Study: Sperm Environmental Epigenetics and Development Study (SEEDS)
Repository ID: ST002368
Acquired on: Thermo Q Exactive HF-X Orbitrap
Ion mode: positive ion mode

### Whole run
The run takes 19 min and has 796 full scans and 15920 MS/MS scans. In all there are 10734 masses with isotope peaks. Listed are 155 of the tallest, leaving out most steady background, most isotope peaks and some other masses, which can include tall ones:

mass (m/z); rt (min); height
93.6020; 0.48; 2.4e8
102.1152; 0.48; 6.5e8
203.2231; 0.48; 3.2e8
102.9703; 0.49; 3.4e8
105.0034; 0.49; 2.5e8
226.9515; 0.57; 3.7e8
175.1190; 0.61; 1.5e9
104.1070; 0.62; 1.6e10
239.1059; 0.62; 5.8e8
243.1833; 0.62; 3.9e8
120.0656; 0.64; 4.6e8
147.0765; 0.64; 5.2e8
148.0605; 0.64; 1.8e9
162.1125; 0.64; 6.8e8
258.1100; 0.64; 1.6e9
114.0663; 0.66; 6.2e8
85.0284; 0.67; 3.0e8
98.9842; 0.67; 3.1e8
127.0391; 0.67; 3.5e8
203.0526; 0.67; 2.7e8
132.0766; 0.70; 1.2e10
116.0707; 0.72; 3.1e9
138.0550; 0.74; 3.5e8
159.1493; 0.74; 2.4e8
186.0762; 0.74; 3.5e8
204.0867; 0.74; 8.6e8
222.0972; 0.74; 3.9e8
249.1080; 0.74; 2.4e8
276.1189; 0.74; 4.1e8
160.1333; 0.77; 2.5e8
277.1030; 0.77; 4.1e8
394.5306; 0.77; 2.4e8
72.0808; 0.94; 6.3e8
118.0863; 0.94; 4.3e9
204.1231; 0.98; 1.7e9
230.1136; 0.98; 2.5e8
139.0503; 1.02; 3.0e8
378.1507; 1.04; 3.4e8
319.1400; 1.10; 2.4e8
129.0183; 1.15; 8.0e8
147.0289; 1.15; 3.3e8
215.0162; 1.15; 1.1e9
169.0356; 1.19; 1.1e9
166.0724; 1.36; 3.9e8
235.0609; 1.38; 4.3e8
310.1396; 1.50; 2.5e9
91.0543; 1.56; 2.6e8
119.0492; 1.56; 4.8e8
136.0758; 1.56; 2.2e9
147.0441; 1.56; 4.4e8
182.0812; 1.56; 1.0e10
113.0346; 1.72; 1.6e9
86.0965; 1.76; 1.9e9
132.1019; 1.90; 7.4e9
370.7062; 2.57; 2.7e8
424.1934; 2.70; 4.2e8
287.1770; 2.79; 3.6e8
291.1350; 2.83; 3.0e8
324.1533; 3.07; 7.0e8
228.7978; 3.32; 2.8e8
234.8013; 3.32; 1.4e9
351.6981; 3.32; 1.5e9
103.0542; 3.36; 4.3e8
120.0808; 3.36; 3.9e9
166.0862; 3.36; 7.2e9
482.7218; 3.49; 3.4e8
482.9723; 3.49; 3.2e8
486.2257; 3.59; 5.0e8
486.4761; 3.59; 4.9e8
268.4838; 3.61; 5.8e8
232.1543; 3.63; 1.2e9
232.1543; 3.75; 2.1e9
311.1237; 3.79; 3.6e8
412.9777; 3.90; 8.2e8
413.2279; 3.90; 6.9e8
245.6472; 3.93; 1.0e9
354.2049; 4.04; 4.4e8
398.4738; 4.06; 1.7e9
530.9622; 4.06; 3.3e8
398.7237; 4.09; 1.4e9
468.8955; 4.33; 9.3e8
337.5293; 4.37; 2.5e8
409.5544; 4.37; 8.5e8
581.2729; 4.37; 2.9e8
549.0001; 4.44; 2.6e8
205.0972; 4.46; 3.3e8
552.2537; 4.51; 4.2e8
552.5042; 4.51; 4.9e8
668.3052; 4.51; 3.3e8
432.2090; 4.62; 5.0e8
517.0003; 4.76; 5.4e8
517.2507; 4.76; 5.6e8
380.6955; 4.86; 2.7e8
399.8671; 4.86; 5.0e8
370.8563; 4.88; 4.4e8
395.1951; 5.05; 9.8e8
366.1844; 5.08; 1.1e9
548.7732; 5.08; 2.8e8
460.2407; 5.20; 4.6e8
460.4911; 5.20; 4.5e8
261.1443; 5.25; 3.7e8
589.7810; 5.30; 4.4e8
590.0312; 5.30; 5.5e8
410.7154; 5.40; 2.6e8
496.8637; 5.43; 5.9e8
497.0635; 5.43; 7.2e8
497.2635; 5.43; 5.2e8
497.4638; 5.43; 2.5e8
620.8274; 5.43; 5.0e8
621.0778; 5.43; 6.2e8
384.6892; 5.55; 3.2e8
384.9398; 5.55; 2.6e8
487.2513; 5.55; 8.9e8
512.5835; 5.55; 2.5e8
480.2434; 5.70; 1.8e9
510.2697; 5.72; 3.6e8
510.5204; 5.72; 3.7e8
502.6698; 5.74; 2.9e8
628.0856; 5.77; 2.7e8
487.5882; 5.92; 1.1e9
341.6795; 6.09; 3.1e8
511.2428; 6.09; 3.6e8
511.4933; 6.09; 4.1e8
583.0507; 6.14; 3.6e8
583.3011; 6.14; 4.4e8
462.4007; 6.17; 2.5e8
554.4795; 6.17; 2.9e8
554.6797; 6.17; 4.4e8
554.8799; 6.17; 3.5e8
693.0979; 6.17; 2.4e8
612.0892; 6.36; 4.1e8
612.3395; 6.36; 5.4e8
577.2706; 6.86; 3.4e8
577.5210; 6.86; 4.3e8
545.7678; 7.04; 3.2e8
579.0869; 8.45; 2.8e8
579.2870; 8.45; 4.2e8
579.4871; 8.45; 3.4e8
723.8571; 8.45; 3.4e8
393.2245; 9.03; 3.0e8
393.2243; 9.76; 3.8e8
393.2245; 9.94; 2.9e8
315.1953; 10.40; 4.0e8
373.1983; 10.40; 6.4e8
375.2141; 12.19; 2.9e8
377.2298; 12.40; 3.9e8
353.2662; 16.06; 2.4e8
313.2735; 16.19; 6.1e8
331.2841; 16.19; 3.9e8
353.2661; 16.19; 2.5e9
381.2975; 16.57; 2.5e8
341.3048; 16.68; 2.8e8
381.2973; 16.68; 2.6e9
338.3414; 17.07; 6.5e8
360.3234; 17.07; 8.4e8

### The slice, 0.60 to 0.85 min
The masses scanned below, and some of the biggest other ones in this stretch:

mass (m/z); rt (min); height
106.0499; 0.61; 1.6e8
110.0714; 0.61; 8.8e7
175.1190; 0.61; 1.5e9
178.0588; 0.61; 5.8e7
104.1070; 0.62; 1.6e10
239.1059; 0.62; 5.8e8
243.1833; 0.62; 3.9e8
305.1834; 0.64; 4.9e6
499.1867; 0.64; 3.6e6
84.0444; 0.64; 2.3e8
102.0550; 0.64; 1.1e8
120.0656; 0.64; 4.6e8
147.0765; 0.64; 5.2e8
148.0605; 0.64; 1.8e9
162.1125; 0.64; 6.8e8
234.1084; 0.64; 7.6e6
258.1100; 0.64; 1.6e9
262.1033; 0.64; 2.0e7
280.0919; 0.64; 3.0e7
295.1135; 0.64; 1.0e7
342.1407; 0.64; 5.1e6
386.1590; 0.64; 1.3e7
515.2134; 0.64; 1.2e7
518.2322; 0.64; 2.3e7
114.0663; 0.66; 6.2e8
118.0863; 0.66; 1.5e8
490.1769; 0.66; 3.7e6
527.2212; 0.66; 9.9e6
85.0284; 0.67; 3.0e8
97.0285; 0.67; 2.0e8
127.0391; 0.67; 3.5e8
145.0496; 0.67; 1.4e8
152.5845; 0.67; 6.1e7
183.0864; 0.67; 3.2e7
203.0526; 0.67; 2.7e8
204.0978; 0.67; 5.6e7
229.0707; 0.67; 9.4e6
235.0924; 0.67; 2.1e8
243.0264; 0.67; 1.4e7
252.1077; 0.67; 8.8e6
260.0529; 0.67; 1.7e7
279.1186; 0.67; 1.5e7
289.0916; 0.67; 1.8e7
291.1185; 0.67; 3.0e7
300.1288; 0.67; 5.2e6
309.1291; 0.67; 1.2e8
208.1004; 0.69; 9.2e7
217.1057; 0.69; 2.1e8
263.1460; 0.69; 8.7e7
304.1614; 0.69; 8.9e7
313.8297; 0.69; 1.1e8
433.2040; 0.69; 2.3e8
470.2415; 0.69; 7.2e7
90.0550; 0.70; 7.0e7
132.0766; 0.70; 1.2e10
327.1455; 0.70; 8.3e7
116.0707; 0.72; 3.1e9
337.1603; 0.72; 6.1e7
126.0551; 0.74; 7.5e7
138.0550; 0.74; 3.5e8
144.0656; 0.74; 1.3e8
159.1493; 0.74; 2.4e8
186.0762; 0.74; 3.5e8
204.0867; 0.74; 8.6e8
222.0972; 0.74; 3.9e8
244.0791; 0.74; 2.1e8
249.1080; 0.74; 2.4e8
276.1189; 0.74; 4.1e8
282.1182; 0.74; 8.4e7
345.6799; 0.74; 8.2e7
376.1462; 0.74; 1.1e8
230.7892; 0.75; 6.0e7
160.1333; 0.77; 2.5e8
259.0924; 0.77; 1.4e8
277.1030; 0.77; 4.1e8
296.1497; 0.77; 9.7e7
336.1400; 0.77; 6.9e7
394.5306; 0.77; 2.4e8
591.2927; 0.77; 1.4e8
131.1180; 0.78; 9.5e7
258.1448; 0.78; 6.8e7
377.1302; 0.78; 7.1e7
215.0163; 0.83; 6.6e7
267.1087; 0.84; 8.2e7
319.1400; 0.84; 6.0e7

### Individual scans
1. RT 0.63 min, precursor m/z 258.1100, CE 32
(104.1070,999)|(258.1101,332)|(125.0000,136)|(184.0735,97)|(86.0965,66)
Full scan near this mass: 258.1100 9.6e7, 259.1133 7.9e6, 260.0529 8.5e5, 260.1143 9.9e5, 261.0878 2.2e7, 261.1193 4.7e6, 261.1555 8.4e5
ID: [M+H]+ of Glycero-3-phosphocholine (C8H20NO6P); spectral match. C[N+](C)(C)CCOP(=O)([O-])OCC(O)CO.
Fragment ions:
  86.0965 C5H12N+
  104.1070 C5H14NO+
  125.0000 C2H6O4P+
  184.0735 C5H15NO4P+ (C3H6O2 lost)
  258.1101 C8H21NO6P+ precursor

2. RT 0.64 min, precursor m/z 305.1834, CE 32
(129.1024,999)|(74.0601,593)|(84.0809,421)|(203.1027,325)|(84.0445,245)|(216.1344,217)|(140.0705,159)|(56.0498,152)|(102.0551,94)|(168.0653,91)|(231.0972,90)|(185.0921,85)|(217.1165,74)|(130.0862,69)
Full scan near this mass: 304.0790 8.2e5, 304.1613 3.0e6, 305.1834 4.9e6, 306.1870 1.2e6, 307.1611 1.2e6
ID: Fragments with one fitting formula: 140.0705 C7H10NO2+, 130.0862 C6H12NO2+, 129.1024 C6H13N2O+, 102.0551 C4H8NO2+, 84.0809 C5H10N+, 84.0445 C4H6NO+, 74.0601 C3H8NO+, 56.0498 C3H6N+. Possible markers: 84.0809 (lysine or pipecolate immonium), 84.0445 (glutamate or glutamine fragment). No confident formula. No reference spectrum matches.

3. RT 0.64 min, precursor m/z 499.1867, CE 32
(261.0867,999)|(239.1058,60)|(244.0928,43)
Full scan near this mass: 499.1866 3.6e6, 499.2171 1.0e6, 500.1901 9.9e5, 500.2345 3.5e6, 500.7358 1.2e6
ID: Tentative composition C16H36N4NaO8S2+.
Fragment ions:
  239.1058 C8H19N2O4S+
  244.0928 C9H14N3O5+

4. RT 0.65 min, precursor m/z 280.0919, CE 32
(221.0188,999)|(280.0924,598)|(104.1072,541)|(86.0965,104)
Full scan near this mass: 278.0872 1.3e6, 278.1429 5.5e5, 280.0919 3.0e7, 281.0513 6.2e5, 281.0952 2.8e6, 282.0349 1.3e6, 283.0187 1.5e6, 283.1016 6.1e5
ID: Appears at about the same time as scan 1, and the two masses fit one molecule, C8H20NO6P, as [M+H]+ there and [M+Na]+ here. [M+Na]+ of C8H20NO6P, probably Glycero-3-phosphocholine, C[N+](C)(C)CCOP(=O)([O-])OCC(O)CO.
Fragment ions:
  86.0965 C5H12N+
  104.1072 C5H14NO+ choline
  221.0188 C5H11NaO6P+ (piece *CCOP(=O)([O-])OCC(O)CO)
  280.0924 C8H20NNaO6P+ precursor
Candidates for C8H20NO6P [M+Na]+, with the chance of each:
  Glycero-3-phosphocholine, C[N+](C)(C)CCOP(=O)([O-])OCC(O)CO (80%)
  not listed (20%)

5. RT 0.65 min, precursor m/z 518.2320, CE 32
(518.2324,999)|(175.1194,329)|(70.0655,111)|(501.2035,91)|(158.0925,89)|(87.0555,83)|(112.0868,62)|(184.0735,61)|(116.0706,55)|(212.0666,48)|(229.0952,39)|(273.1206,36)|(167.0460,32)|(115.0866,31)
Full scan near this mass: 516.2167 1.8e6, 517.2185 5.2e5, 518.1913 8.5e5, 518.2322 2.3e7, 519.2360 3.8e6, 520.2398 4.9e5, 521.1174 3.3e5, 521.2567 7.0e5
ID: Tentative composition C18H40N5O8S2+. Another ion of the same compound would help confirm this.
Fragment ions:
  70.0655 C4H8N+
  87.0555 C3H7N2O+
  112.0868 C5H10N3+
  115.0866 C5H11N2O+
  116.0706 C5H10NO2+
  158.0925 C6H12N3O2+
  167.0460 C7H7N2O3+
  175.1194 C6H15N4O2+
  212.0666 C8H10N3O4+
  501.2035 C18H37N4O8S2+ (NH3 lost)
  518.2324 C18H40N5O8S2+ precursor

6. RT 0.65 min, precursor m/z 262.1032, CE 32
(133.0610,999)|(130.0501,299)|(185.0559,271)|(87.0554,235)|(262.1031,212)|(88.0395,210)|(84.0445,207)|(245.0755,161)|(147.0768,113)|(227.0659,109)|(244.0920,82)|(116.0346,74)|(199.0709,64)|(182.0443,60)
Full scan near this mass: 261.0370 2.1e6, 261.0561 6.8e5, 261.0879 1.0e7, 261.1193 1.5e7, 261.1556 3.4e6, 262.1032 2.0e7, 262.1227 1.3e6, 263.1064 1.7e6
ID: Tentatively NC(=O)CCC(NC(=O)CC(N)C(=O)O)C(=O)O or a related isomer (C9H15N3O6, [M+H]+).
Fragment ions:
  84.0445 C4H6NO+
  87.0554 C3H7N2O+
  88.0395 C3H6NO2+
  116.0346 C4H6NO3+
  130.0501 C5H8NO3+
  133.0610 C4H9N2O3+
  147.0768 C5H11N2O3+
  182.0443 C8H8NO4+
  185.0559 C7H9N2O4+ (C2H7NO2 lost)
  199.0709 C8H11N2O4+ (CH5NO2 lost)
  227.0659 C9H11N2O5+ (H2O + NH3 lost)
  262.1031 C9H16N3O6+ precursor
Candidates for C9H15N3O6 [M+H]+, with the chance of each:
  NC(=O)CCC(NC(=O)CC(N)C(=O)O)C(=O)O (27%)
  aspartylglutamine, NC(=O)CCC(NC(=O)C(N)CC(=O)O)C(=O)O (12%)
  gamma-Glutamylasparagine, NC(=O)CC(NC(=O)CCC(N)C(=O)O)C(=O)O (6%)
  not listed (55%)

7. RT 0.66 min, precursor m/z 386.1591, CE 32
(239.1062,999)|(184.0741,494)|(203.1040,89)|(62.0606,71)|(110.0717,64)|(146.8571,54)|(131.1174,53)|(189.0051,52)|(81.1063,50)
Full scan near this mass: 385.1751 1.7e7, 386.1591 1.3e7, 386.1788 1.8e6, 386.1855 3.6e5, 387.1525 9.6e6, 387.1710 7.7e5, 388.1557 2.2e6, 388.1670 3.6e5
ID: Fragments with one fitting formula: 110.0717 C5H8N3+, 62.0606 C2H8NO+. No confident formula. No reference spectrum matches.

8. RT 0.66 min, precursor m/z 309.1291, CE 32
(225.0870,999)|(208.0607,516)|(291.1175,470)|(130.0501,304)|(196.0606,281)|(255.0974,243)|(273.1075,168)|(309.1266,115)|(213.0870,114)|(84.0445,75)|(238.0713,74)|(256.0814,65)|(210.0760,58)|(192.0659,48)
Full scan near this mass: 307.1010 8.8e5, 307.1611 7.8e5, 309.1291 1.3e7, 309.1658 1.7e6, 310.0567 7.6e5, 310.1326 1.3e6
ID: Likely formula C11H20N2O8 ([M+H]+, ion C11H21N2O8+). Class: Carboxylic acids and derivatives.
Fragment ions:
  84.0445 C4H6NO+
  130.0501 C5H8NO3+
  192.0659 C10H10NO3+
  196.0606 C9H10NO4+
  208.0607 C10H10NO4+
  210.0760 C10H12NO4+
  213.0870 C9H13N2O4+
  225.0870 C10H13N2O4+
  238.0713 C11H12NO5+
  255.0974 C11H15N2O5+ (3 H2O lost)
  256.0814 C11H14NO6+ (2 H2O + NH3 lost)
  273.1075 C11H17N2O6+ (2 H2O lost)
  309.1266 C11H21N2O8+ precursor
Candidates for C11H20N2O8 [M+H]+, with the chance of each:
  NC(=O)CCC(NCC(=O)C(O)C(O)C(O)CO)C(=O)O (11%)
  NC(=O)CCC(NC(C=O)C(O)C(O)C(O)CO)C(=O)O (in silico) (11%)
  NC(CCC(=O)NC(C=O)C(O)C(O)C(O)CO)C(=O)O (4%)
  not listed (74%)

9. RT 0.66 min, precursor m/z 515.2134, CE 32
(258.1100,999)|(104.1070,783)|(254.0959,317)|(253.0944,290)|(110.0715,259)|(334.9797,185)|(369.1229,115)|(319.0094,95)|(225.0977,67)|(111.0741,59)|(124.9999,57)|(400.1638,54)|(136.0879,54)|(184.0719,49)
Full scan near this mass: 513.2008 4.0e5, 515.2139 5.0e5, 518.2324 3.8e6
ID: Appears at about the same time as scan 1, and together they fit one molecule, C8H20NO6P, as [M+H]+ there and [2M+H]+ here. The ion is then C16H41N2O12P2+.
Fragment ions:
  104.1070 C5H14NO+
  124.9999 C2H6O4P+
  225.0977 C8H17O7+
  253.0944 C8H18N2O5P+
  258.1100 C8H21NO6P+
  369.1229 C14H27O7P2+
  400.1638 C15H32NO7P2+

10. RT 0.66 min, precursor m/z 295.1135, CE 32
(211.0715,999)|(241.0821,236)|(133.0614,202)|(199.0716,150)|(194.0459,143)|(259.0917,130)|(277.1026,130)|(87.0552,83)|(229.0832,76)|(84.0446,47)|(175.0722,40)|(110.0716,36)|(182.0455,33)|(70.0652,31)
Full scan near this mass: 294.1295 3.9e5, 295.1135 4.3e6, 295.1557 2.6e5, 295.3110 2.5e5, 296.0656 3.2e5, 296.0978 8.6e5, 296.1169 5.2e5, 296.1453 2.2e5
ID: Likely formula C10H18N2O8 ([M+H]+, ion C10H19N2O8+).
Fragment ions:
  84.0446 C4H6NO+
  87.0552 C3H7N2O+
  133.0614 C4H9N2O3+
  175.0722 C6H11N2O4+
  194.0459 C9H8NO4+
  199.0716 C8H11N2O4+
  211.0715 C9H11N2O4+
  241.0821 C10H13N2O5+ (3 H2O lost)
  277.1026 C10H17N2O7+ (H2O lost)
Candidates for C10H18N2O8 [M+H]+, with the chance of each:
  NC(=O)CC(NC(C=O)C(O)C(O)C(O)CO)C(=O)O (in silico) (13%)
  Fructose-asparagine, NC(=O)CC(NCC(=O)C(O)C(O)C(O)CO)C(=O)O (6%)
  NC(=O)CC(N)C(=O)OC(C=O)C(O)C(O)C(O)CO (5%)
  not listed (76%)

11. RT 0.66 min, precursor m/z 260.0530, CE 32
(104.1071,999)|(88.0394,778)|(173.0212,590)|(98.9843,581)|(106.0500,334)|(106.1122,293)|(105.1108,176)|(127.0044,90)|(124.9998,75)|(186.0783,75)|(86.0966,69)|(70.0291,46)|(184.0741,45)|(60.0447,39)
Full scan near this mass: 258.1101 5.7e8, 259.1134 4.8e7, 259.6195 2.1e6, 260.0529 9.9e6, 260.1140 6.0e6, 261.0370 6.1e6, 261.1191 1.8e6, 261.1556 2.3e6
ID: [M+H]+ of C6H14NO8P, probably glycero-3-phosphoserine, NC(COP(=O)(O)OCC(O)CO)C(=O)O. Class: Glycerophospholipids.
Fragment ions:
  70.0291 C3H4NO+
  86.0966 C5H12N+
  88.0394 C3H6NO2+
  98.9843 H4O4P+
  104.1071 C5H14NO+
  106.0500 C3H8NO3+
  124.9998 C2H6O4P+
  173.0212 C3H10O6P+ (C3H5NO2 lost)
Candidates for C6H14NO8P [M+H]+, with the chance of each:
  glycero-3-phosphoserine, NC(COP(=O)(O)OCC(O)CO)C(=O)O (74%)
  NC(COP(=O)(O)OC(CO)CO)C(=O)O (5%)
  not listed (21%)

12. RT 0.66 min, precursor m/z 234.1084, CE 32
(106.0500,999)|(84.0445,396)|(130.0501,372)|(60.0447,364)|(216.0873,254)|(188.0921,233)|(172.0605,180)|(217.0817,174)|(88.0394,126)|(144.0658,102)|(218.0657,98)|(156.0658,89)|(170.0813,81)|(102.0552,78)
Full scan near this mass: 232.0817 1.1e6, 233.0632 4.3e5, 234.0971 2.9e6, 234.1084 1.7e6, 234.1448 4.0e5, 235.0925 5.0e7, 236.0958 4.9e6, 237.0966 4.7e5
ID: Likely formula C8H15N3O5 ([M+H]+, ion C8H16N3O5+).
Fragment ions:
  60.0447 C2H6NO+
  84.0445 C4H6NO+
  88.0394 C3H6NO2+
  102.0552 C4H8NO2+
  106.0500 C3H8NO3+
  130.0501 C5H8NO3+
  144.0658 C6H10NO3+ (C2H6N2O2 lost)
  156.0658 C7H10NO3+ (CH6N2O2 lost)
  172.0605 C7H10NO4+ (CH6N2O lost)
  217.0817 C8H13N2O5+ (NH3 lost)

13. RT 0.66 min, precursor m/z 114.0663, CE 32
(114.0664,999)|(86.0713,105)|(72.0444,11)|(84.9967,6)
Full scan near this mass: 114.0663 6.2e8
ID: Likely formula C4H7N3O ([M+H]+, ion C4H8N3O+).
Fragment ions:
  72.0444 C3H6NO+ (CH2N2 lost)
  86.0713 C3H8N3+ (CO lost)
  114.0664 C4H8N3O+ precursor
Candidates for C4H7N3O [M+H]+, with the chance of each:
  Creatinine, CN1CC(=O)NC1=N (30%)
  not listed (70%)

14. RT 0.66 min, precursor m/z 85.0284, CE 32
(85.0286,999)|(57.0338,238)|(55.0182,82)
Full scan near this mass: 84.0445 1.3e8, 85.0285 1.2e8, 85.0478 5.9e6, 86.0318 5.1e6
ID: Likely formula C4H4O2 ([M+H]+, ion C4H5O2+).
Fragment ions:
  55.0182 C3H3O+ (CH2O lost)
  57.0338 C3H5O+ (CO lost)
  85.0286 C4H5O2+ precursor
Candidates for C4H6O3 [M+H-H2O]+, with the chance of each:
  T-HCA, O=C(O)C=CCO (11%)
  not listed (89%)

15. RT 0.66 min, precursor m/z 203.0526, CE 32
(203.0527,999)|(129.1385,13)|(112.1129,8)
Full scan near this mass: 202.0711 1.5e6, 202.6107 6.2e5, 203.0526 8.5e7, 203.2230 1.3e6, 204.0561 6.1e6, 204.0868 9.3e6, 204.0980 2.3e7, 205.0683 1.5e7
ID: Tentative composition C6H12NaO6+. This scan alone may not settle the call.

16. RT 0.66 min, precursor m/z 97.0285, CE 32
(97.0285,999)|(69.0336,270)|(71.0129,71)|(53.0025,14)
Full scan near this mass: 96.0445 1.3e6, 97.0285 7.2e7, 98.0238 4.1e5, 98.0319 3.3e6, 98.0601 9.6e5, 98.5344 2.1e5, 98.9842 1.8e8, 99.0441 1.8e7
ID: Ion formula C5H5O2+; adduct and structure open.
Fragment ions:
  53.0025 C3HO+ (C2H4O lost)
  69.0336 C4H5O+ (CO lost)
  71.0129 C3H3O2+ (C2H2 lost)
  97.0285 C5H5O2+ precursor

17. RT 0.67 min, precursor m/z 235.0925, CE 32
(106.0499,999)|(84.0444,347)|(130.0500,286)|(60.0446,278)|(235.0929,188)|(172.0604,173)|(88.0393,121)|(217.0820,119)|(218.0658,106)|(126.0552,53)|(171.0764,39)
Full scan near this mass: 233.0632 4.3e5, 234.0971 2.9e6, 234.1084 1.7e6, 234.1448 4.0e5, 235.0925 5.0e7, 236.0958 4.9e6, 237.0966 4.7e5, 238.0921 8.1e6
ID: [M+H]+ of C8H14N2O6, probably NC(CCC(=O)NC(CO)C(=O)O)C(=O)O. Class: Carboxylic acids and derivatives.
Fragment ions:
  60.0446 C2H6NO+
  84.0444 C4H6NO+
  88.0393 C3H6NO2+
  106.0499 C3H8NO3+
  126.0552 C6H8NO2+
  130.0500 C5H8NO3+ (piece *C(=O)CCC(N)C(=O)O)
  172.0604 C7H10NO4+ (CH5NO2 lost)
  217.0820 C8H13N2O5+ (H2O lost)
  218.0658 C8H12NO6+ (NH3 lost)
  235.0929 C8H15N2O6+ precursor
Candidates for C8H14N2O6 [M+H]+, with the chance of each:
  NC(CCC(=O)NC(CO)C(=O)O)C(=O)O (77%)
  not listed (23%)

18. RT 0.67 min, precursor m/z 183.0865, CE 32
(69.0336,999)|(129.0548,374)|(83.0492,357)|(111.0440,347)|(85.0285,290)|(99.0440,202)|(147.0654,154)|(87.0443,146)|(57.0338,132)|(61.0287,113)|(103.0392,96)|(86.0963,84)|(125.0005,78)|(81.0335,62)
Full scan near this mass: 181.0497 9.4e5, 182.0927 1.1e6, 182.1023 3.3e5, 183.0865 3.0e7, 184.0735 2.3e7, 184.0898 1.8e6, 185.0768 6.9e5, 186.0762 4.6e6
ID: C6H14O6, [M+H]+: Mannitol or an isomer (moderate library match). OCC(O)C(O)C(O)C(O)CO Stereochemistry is not determined. Belongs to Organic oxygen compounds / Organooxygen compounds.
Fragment ions:
  57.0338 C3H5O+
  61.0287 C2H5O2+
  69.0336 C4H5O+
  81.0335 C5H5O+
  83.0492 C5H7O+
  85.0285 C4H5O2+
  87.0443 C4H7O2+
  99.0440 C5H7O2+
  103.0392 C4H7O3+
  111.0440 C6H7O2+
  129.0548 C6H9O3+ (3 H2O lost)
  147.0654 C6H11O4+ (2 H2O lost)

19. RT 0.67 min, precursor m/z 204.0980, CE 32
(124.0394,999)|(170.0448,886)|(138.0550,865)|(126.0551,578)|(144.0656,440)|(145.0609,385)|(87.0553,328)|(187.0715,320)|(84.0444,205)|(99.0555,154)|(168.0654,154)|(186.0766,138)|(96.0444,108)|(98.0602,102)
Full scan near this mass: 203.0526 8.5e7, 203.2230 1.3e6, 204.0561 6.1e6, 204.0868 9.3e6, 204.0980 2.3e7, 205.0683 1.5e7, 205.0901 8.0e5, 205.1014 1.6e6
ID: Likely formula C7H13N3O4 ([M+H]+, ion C7H14N3O4+). Class: Carboxylic acids and derivatives.
Fragment ions:
  84.0444 C4H6NO+
  87.0553 C3H7N2O+
  96.0444 C5H6NO+
  98.0602 C5H8NO+
  99.0555 C4H7N2O+
  124.0394 C6H6NO2+
  126.0551 C6H8NO2+ (CH6N2O2 lost)
  144.0656 C6H10NO3+ (CH4N2O lost)
  145.0609 C5H9N2O3+ (C2H5NO lost)
  187.0715 C7H11N2O4+ (NH3 lost)
Candidates for C7H13N3O4 [M+H]+, with the chance of each:
  Asn-Ala, CC(NC(=O)C(N)CC(N)=O)C(=O)O (53%)
  not listed (47%)

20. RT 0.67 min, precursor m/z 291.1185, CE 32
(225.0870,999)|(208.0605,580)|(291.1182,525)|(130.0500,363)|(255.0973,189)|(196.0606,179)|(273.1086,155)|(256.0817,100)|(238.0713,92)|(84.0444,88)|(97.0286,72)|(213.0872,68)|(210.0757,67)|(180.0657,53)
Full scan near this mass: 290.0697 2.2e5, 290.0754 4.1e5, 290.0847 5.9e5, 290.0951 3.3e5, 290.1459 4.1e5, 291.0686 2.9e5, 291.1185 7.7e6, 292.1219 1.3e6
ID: Appears at about the same time as scan 8, and together they fit one molecule, C11H20N2O8, as [M+H]+ there and [M+H-H2O]+ here. That would make the ion C11H19N2O7+.
Fragment ions:
  84.0444 C4H6NO+
  97.0286 C5H5O2+
  130.0500 C5H8NO3+
  180.0657 C9H10NO3+
  196.0606 C9H10NO4+
  208.0605 C10H10NO4+
  210.0757 C10H12NO4+
  213.0872 C9H13N2O4+ (C2H6O3 lost)
  225.0870 C10H13N2O4+
  238.0713 C11H12NO5+ (2 H2O + NH3 lost)
  255.0973 C11H15N2O5+ (2 H2O lost)
  256.0817 C11H14NO6+ (H2O + NH3 lost)
  273.1086 C11H17N2O6+ (H2O lost)
  291.1182 C11H19N2O7+ precursor

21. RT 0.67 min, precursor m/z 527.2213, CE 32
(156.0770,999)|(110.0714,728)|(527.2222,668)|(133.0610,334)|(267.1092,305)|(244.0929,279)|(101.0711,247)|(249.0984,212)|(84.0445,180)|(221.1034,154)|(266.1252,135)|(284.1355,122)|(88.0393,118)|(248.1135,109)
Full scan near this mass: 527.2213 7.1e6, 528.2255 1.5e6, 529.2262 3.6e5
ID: Likely formula C20H30N8O9 ([M+H]+, ion C20H31N8O9+). Class: Polypeptides.
Fragment ions:
  84.0445 C4H6NO+
  88.0393 C3H6NO2+
  101.0711 C4H9N2O+
  110.0714 C5H8N3+
  133.0610 C4H9N2O3+
  156.0770 C6H10N3O2+
  221.1034 C10H13N4O2+
  244.0929 C9H14N3O5+
  249.0984 C11H13N4O3+
  266.1252 C11H16N5O3+
  267.1092 C11H15N4O4+
  284.1355 C11H18N5O4+
  527.2222 C20H31N8O9+ precursor
Candidates for C20H30N8O9 [M+H]+, with the chance of each:
  NC(=O)CCC(NC(=O)C(N)CC(=O)O)C(=O)NC(CCC(N)=O)C(=O)NC(Cc1cnc[nH]1)C(=O)O (in silico) (18%)
  not listed (82%)

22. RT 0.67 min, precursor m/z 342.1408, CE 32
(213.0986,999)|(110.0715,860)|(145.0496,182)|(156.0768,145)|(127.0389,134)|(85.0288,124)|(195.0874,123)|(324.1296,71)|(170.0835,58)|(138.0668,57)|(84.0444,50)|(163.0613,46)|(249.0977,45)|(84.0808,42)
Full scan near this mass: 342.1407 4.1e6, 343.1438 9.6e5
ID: Likely formula C13H19N5O6 ([M+H]+, ion C13H20N5O6+). Class: Carboxylic acids and derivatives.
Fragment ions:
  84.0444 C4H6NO+
  84.0808 C5H10N+
  85.0288 C4H5O2+
  110.0715 C5H8N3+
  127.0389 C6H7O3+
  138.0668 C6H8N3O+
  145.0496 C6H9O4+
  156.0768 C6H10N3O2+
  213.0986 C8H13N4O3+
  249.0977 C11H13N4O3+ (C2H7NO3 lost)
  324.1296 C13H18N5O5+ (H2O lost)
Candidates for C13H19N5O6 [M+H]+, with the chance of each:
  NC(CCC(=O)NC(Cc1cnc[nH]1)C(=O)NCC(=O)O)C(=O)O (in silico) (22%)
  not listed (78%)

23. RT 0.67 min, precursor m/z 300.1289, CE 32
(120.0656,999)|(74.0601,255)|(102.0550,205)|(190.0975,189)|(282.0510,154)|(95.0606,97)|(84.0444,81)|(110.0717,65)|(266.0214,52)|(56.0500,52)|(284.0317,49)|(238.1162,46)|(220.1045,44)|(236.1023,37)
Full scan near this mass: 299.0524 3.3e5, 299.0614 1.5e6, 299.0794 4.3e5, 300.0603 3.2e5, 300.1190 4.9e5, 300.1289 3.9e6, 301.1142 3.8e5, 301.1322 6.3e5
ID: Tentative composition C10H22NO9+. Another ion of the same compound would help confirm this.
Fragment ions:
  56.0500 C3H6N+
  74.0601 C3H8NO+
  84.0444 C4H6NO+
  102.0550 C4H8NO2+
  120.0656 C4H10NO3+

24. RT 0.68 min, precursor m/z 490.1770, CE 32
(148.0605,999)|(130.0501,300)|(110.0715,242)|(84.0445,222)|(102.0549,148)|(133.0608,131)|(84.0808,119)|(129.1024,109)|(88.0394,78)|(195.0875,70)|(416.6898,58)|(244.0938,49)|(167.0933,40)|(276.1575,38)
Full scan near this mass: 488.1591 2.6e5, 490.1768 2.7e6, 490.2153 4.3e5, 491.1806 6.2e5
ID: Fragments with one fitting formula: 148.0605 C5H10NO4+, 130.0501 C5H8NO3+, 129.1024 C6H13N2O+, 110.0715 C5H8N3+, 102.0549 C4H8NO2+, 88.0394 C3H6NO2+, 84.0808 C5H10N+, 84.0445 C4H6NO+. Possible markers: 110.0715 (histidine immonium), 84.0445 (glutamate or glutamine fragment). No confident formula. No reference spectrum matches.

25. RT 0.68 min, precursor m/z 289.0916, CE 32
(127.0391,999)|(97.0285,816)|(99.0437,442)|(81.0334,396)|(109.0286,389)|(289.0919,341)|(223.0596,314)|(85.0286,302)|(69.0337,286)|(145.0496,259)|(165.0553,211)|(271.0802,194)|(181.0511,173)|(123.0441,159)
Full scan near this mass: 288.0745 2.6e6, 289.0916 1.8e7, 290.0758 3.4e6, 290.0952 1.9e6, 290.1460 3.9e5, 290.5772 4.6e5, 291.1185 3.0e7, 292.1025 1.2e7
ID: Ion formula C12H17O8+; adduct and structure open.
Fragment ions:
  69.0337 C4H5O+
  81.0334 C5H5O+
  85.0286 C4H5O2+
  97.0285 C5H5O2+
  99.0437 C5H7O2+
  109.0286 C6H5O2+
  123.0441 C7H7O2+
  127.0391 C6H7O3+
  145.0496 C6H9O4+
  165.0553 C9H9O3+
  223.0596 C11H11O5+
  289.0919 C12H17O8+ precursor

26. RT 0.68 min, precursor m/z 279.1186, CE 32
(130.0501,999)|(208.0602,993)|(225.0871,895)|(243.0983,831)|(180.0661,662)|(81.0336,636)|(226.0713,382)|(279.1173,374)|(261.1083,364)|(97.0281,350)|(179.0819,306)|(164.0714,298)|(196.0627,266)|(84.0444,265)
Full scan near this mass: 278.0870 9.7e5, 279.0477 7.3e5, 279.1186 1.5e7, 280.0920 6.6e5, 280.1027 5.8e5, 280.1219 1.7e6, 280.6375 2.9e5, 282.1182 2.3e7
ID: Likely formula C10H18N2O7 ([M+H]+, ion C10H19N2O7+). Class: Carboxylic acids and derivatives.
Fragment ions:
  81.0336 C5H5O+
  84.0444 C4H6NO+
  97.0281 C5H5O2+
  130.0501 C5H8NO3+
  164.0714 C9H10NO2+
  179.0819 C9H11N2O2+
  180.0661 C9H10NO3+
  208.0602 C10H10NO4+
  225.0871 C10H13N2O4+ (3 H2O lost)
  226.0713 C10H12NO5+ (2 H2O + NH3 lost)
  243.0983 C10H15N2O5+ (2 H2O lost)
  261.1083 C10H17N2O6+ (H2O lost)
  279.1173 C10H19N2O7+ precursor

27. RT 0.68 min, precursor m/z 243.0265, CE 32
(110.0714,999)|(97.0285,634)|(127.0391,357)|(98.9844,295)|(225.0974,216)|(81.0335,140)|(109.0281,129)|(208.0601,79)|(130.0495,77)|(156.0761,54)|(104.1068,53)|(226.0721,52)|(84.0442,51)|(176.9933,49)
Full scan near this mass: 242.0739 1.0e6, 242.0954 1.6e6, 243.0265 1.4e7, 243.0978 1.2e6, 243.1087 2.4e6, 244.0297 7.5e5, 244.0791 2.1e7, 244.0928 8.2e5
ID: Ion formula C8H12KO6+; adduct and structure open. Another ion of the same compound would help confirm this.
Fragment ions:
  81.0335 C5H5O+
  97.0285 C5H5O2+
  98.9844 C2H4KO2+
  109.0281 C6H5O2+
  127.0391 C6H7O3+

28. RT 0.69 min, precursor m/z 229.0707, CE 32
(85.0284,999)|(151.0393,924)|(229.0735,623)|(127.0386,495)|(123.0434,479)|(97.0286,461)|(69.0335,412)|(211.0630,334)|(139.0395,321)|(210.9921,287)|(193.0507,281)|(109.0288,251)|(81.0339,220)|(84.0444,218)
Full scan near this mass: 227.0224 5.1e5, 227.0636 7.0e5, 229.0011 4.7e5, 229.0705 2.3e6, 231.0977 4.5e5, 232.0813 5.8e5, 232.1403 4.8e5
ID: Precursor loses 2 H2O to 193.0507, C5H8O4 to 97.0286. Fragments with one fitting formula: 139.0395 C7H7O3+, 109.0288 C6H5O2+, 97.0286 C5H5O2+, 85.0284 C4H5O2+, 84.0444 C4H6NO+, 81.0339 C5H5O+, 69.0335 C4H5O+. Possible markers: 84.0444 (glutamate or glutamine fragment). No confident formula. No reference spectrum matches.

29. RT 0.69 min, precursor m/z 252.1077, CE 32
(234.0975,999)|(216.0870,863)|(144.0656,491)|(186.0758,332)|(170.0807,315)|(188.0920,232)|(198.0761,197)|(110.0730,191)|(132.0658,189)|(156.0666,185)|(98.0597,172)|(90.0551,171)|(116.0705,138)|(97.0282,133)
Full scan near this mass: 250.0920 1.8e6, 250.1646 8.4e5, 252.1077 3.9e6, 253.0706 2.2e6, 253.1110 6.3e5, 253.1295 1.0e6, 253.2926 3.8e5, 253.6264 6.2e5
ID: C9H17NO7, [M+H]+: CC(NC(C=O)C(O)C(O)C(O)CO)C(=O)O or an isomer (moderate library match).
Fragment ions:
  90.0551 C3H8NO2+
  97.0282 C5H5O2+
  98.0597 C5H8NO+
  116.0705 C5H10NO2+
  132.0658 C5H10NO3+
  144.0656 C6H10NO3+
  156.0666 C7H10NO3+
  170.0807 C8H12NO3+
  188.0920 C8H14NO4+ (CH2O2 + H2O lost)
  198.0761 C9H12NO4+ (3 H2O lost)
  216.0870 C9H14NO5+ (2 H2O lost)
  234.0975 C9H16NO6+ (H2O lost)

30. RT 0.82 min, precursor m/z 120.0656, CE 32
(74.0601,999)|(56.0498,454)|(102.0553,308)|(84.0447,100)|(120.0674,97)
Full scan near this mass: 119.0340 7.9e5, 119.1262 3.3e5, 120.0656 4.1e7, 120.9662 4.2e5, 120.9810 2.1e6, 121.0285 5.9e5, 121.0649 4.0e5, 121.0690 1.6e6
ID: Ion formula C4H10NO3+; adduct and structure open. Class: Carboxylic acids and derivatives.
Fragment ions:
  56.0498 C3H6N+ (CH2O2 + H2O lost)
  74.0601 C3H8NO+ (CH2O2 lost)
  84.0447 C4H6NO+ (2 H2O lost)
  102.0553 C4H8NO2+ (H2O lost)

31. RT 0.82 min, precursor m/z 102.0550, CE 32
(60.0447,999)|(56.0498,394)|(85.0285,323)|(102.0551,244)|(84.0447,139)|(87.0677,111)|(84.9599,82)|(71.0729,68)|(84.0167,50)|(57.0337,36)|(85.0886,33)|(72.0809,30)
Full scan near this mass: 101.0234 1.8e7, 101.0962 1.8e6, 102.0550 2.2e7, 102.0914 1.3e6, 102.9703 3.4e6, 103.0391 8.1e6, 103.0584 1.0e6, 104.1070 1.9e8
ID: Elutes with scan 30, whose fragments include this mass, so it may be a piece broken off in the ion source. From this scan alone: Ion formula C4H8NO2+; adduct and structure open. May be an in-source fragment.
Fragment ions:
  56.0498 C3H6N+ (CH2O2 lost)
  60.0447 C2H6NO+ (C2H2O lost)
  84.0447 C4H6NO+ (H2O lost)
  85.0285 C4H5O2+ (NH3 lost)
  102.0551 C4H8NO2+ precursor

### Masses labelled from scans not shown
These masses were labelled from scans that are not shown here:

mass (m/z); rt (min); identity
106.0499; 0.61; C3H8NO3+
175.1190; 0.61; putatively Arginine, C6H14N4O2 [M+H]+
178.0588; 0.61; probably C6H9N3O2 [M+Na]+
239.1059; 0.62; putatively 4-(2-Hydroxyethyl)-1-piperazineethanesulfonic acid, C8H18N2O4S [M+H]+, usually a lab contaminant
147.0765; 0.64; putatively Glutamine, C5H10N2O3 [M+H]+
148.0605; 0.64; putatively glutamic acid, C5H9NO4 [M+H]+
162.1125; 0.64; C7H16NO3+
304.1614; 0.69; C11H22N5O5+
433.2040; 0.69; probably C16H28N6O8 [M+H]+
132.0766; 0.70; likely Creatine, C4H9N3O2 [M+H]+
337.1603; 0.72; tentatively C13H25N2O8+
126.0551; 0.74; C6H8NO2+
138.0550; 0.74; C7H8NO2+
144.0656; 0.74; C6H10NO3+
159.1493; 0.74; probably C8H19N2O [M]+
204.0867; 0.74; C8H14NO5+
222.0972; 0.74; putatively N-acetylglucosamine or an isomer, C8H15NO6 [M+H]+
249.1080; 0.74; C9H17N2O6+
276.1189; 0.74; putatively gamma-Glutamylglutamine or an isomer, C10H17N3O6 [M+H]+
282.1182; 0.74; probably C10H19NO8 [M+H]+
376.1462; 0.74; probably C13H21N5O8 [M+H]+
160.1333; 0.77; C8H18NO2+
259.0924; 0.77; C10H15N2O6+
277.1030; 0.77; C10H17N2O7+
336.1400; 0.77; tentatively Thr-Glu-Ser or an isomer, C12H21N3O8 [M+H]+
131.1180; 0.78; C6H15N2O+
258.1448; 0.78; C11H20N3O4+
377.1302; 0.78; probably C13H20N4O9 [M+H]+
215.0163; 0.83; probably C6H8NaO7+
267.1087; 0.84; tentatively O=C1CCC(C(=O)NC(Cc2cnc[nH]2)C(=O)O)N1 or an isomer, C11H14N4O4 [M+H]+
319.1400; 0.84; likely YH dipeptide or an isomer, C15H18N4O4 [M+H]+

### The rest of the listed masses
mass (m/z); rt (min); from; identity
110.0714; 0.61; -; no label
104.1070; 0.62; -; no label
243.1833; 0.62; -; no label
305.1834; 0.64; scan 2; no label
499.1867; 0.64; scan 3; tentatively C16H36N4NaO8S2+
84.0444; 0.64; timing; probably an in-source fragment of the molecule that gives 120.0656 (C4H10NO3+)
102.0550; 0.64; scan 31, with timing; C4H8NO2+, probably an in-source fragment of the molecule that gives 120.0656 (C4H10NO3+)
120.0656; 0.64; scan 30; C4H10NO3+
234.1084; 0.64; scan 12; probably C8H15N3O5 [M+H]+
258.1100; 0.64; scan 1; putatively Glycero-3-phosphocholine, C8H20NO6P [M+H]+
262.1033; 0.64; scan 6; tentatively NC(=O)CCC(NC(=O)CC(N)C(=O)O)C(=O)O or an isomer, C9H15N3O6 [M+H]+
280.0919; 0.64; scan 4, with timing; probably [M+Na]+ of the molecule that gives 258.1100 (putatively Glycero-3-phosphocholine)
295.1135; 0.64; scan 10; probably C10H18N2O8 [M+H]+
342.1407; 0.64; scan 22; probably C13H19N5O6 [M+H]+
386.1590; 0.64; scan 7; no label
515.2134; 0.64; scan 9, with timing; probably [2M+H]+ of the molecule that gives 258.1100 (putatively Glycero-3-phosphocholine)
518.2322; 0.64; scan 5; tentatively C18H40N5O8S2+
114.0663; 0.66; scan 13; probably C4H7N3O [M+H]+
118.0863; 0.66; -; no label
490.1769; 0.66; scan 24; no label
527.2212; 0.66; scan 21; probably C20H30N8O9 [M+H]+
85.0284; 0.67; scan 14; probably C4H4O2 [M+H]+
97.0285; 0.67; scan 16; C5H5O2+
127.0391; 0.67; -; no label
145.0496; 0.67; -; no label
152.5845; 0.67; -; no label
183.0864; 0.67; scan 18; tentatively Mannitol or an isomer, C6H14O6 [M+H]+
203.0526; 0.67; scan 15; tentatively C6H12NaO6+
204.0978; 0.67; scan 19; probably C7H13N3O4 [M+H]+
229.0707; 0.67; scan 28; no label
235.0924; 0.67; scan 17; likely NC(CCC(=O)NC(CO)C(=O)O)C(=O)O, C8H14N2O6 [M+H]+
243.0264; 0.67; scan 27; probably C8H12KO6+
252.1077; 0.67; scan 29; tentatively CC(NC(C=O)C(O)C(O)C(O)CO)C(=O)O or an isomer, C9H17NO7 [M+H]+
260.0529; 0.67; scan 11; likely glycero-3-phosphoserine, C6H14NO8P [M+H]+
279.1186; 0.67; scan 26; probably C10H18N2O7 [M+H]+
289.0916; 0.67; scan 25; C12H17O8+
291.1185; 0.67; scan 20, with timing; probably [M+H-H2O]+ of the molecule that gives 309.1291 (C11H20N2O8)
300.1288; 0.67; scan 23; tentatively C10H22NO9+
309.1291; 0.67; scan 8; probably C11H20N2O8 [M+H]+
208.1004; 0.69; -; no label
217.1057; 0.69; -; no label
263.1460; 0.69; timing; probably [2M+H]+ of the molecule that gives 132.0766 (likely Creatine)
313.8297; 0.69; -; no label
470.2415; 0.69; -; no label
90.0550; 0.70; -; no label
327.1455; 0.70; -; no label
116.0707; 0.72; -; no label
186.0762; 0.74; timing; probably [M+H-2H2O]+ of the molecule that gives 222.0972 (putatively N-acetylglucosamine or an isomer)
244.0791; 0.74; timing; probably [M+Na]+ of the molecule that gives 222.0972 (putatively N-acetylglucosamine or an isomer)
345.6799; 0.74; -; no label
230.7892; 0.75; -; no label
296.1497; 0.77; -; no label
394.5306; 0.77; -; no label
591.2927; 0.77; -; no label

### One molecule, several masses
- At 0.64 min, 3 masses probably come from one molecule, putatively Glycero-3-phosphocholine (C8H20NO6P): 258.1100 [M+H]+, 280.0919 [M+Na]+ and 515.2134 [2M+H]+.
- At 0.67 min, 2 masses probably come from one molecule, C11H20N2O8: 309.1291 [M+H]+ and 291.1185 [M+H-H2O]+.
- At 0.70 min, 2 masses probably come from one molecule, likely Creatine (C4H9N3O2): 132.0766 [M+H]+ and 263.1460 [2M+H]+.
- At 0.74 min, 3 masses probably come from one molecule, putatively N-acetylglucosamine or an isomer (C8H15NO6): 222.0972 [M+H]+, 244.0791 [M+Na]+ and 186.0762 [M+H-2H2O]+.